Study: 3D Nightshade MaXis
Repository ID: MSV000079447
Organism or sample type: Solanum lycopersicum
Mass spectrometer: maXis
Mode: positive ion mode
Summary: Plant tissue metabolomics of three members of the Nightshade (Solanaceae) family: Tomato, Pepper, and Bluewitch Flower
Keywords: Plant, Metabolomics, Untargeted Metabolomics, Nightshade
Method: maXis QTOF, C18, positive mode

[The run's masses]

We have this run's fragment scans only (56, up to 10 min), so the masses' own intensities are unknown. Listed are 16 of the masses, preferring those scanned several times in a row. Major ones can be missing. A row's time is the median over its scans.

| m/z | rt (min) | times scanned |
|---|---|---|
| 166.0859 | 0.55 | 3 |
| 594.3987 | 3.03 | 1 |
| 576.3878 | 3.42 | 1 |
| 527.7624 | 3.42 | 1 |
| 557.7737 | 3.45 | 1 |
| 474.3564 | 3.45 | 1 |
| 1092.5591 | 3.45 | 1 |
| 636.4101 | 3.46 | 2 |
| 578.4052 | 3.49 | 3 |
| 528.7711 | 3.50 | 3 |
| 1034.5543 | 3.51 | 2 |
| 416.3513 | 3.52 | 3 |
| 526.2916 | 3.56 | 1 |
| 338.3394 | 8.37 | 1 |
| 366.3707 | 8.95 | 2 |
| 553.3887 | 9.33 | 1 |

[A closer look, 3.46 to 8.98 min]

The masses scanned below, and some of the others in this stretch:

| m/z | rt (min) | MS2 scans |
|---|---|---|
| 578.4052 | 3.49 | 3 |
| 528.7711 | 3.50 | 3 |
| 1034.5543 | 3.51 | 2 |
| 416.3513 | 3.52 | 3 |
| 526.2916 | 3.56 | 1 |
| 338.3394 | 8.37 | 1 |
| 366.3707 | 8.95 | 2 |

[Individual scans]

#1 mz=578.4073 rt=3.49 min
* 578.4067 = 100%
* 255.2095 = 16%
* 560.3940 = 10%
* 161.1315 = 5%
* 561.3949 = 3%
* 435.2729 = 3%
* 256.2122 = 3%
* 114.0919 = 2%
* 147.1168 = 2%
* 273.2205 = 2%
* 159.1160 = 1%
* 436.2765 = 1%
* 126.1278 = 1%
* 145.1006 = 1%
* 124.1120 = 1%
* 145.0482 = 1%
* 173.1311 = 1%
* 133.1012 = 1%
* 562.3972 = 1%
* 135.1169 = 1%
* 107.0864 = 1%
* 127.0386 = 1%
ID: Likely CC1CCC2(NC1)OC1CC3C4CCC5CC(OC6OC(CO)C(O)C(O)C6O)CCC5(C)C4CCC3(C)C1C2C or a close isomer (C33H55NO7, [M+H]+).
Peak formulas, by exact mass:
578.4067 = precursor
560.3940 = C33H54NO6+ loss of H2O
435.2729 = C25H39O6+
273.2205 = C19H29O+
255.2095 = C19H27+
173.1311 = C13H17+
161.1315 = C12H17+
159.1160 = C12H15+
147.1168 = C11H15+
145.1006 = C11H13+
145.0482 = C6H9O4+
133.1012 = C10H13+
126.1278 = C8H16N+
124.1120 = C8H14N+
114.0919 = C6H12NO+

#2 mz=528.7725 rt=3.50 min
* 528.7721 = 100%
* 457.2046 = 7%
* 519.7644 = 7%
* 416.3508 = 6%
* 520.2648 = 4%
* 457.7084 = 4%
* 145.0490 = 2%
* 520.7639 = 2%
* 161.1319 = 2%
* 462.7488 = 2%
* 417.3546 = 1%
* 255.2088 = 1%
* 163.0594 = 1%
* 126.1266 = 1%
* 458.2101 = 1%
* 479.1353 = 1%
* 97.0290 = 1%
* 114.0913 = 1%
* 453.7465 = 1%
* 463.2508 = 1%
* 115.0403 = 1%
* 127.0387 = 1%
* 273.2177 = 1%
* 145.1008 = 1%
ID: Small ions: 145.1008 C11H13+, 126.1266 C8H16N+, 97.0290 C5H5O2+.

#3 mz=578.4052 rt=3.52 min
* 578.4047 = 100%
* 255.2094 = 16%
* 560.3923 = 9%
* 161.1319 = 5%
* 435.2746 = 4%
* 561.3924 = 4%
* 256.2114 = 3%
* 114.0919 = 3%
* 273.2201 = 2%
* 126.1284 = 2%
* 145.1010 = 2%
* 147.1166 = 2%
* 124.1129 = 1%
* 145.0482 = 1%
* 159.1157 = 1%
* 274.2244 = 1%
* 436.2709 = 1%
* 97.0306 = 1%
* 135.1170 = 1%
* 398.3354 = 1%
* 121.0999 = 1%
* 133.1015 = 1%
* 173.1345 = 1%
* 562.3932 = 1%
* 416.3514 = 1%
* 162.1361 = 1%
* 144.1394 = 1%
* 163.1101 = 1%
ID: Likely CC1CCC2(NC1)OC1CC3C4CCC5CC(OC6OC(CO)C(O)C(O)C6O)CCC5(C)C4CCC3(C)C1C2C or a close isomer (C33H55NO7, [M+H]+).
Peak formulas, by exact mass:
578.4047 = precursor
560.3923 = C33H54NO6+ loss of H2O
436.2709 = C24H38NO6+
435.2746 = C25H39O6+
416.3514 = C27H46NO2+
273.2201 = C19H29O+
255.2094 = C19H27+
161.1319 = C12H17+
159.1157 = C12H15+
147.1166 = C11H15+
145.1010 = C11H13+
145.0482 = C6H9O4+
144.1394 = C8H18NO+
135.1170 = C10H15+
133.1015 = C10H13+
126.1284 = C8H16N+
124.1129 = C8H14N+
121.0999 = C9H13+
114.0919 = C6H12NO+

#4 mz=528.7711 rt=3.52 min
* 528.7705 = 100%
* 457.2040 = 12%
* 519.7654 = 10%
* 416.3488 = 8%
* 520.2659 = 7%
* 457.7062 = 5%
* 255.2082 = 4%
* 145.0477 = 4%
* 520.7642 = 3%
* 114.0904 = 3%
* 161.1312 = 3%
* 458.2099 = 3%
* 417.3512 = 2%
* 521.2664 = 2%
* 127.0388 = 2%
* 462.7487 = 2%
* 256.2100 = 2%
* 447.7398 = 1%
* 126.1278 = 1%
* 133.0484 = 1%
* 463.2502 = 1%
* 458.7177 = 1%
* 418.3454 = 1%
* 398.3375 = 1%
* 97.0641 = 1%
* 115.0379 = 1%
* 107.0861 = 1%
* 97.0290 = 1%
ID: Small ions: 126.1278 C8H16N+, 107.0861 C8H11+.

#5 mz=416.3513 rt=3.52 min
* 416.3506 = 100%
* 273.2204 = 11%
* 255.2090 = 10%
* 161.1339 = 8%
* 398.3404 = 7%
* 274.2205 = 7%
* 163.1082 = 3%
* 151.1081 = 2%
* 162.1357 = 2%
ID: [M+H]+ of C27H45NO2; a weak lead is Tomatidine, CC1CCC2(NC1)OC1CC3C4CCC5CC(O)CCC5(C)C4CCC3(C)C1C2C or something close to it. A better scan would help confirm this.
Peak formulas, by exact mass:
416.3506 = precursor
398.3404 = C27H44NO+ loss of H2O
273.2204 = C19H29O+
255.2090 = C19H27+
Chance of each structure for C27H45NO2 [M+H]+:
Tomatidine, CC1CCC2(NC1)OC1CC3C4CCC5CC(O)CCC5(C)C4CCC3(C)C1C2C: 0.27
CC(CN)CCC1OC2CC3C4CC=C5CC(O)CCC5(C)C4CCC3(C)C2C1C: 0.03
other: 0.70

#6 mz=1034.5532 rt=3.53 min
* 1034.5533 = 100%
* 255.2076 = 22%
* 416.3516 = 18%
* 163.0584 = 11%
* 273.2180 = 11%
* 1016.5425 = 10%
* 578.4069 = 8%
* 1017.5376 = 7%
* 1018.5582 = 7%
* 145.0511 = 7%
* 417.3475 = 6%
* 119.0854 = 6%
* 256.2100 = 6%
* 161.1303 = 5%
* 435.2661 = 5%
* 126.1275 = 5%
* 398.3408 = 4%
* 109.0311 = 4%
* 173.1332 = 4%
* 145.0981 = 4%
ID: The ion is C50H84NO21+.

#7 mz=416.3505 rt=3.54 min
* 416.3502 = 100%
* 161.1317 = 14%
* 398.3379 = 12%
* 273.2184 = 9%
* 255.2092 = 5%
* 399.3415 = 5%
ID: The ion is C27H46NO2+. A better scan would help confirm this.

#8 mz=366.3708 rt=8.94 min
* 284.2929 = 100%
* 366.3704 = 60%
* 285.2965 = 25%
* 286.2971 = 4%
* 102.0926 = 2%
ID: Likely N-cyclohexyloctadecanamide, CCCCCCCCCCCCCCCCCC(=O)NC1CCCCC1 or a close isomer (C24H47NO, [M+H]+).
Peak formulas, by exact mass:
366.3704 = precursor
284.2929 = C18H38NO+ loss of C6H10

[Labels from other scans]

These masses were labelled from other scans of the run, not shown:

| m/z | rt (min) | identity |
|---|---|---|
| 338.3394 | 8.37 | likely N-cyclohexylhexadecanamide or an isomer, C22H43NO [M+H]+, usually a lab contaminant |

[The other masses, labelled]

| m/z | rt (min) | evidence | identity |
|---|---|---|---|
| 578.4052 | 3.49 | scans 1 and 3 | likely CC1CCC2(NC1)OC1CC3C4CCC5CC(OC6OC(CO)C(O)C(O)C6O)CCC5(C)C4CCC3(C)C1C2C or an isomer, C33H55NO7 [M+H]+ |
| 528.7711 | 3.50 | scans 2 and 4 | unassigned |
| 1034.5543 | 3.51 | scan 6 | probably C50H84NO21+ |
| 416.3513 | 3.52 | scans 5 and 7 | tentatively Tomatidine or an isomer, C27H45NO2 [M+H]+ |
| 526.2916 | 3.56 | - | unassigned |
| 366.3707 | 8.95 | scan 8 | likely N-cyclohexyloctadecanamide or an isomer, C24H47NO [M+H]+, usually a lab contaminant |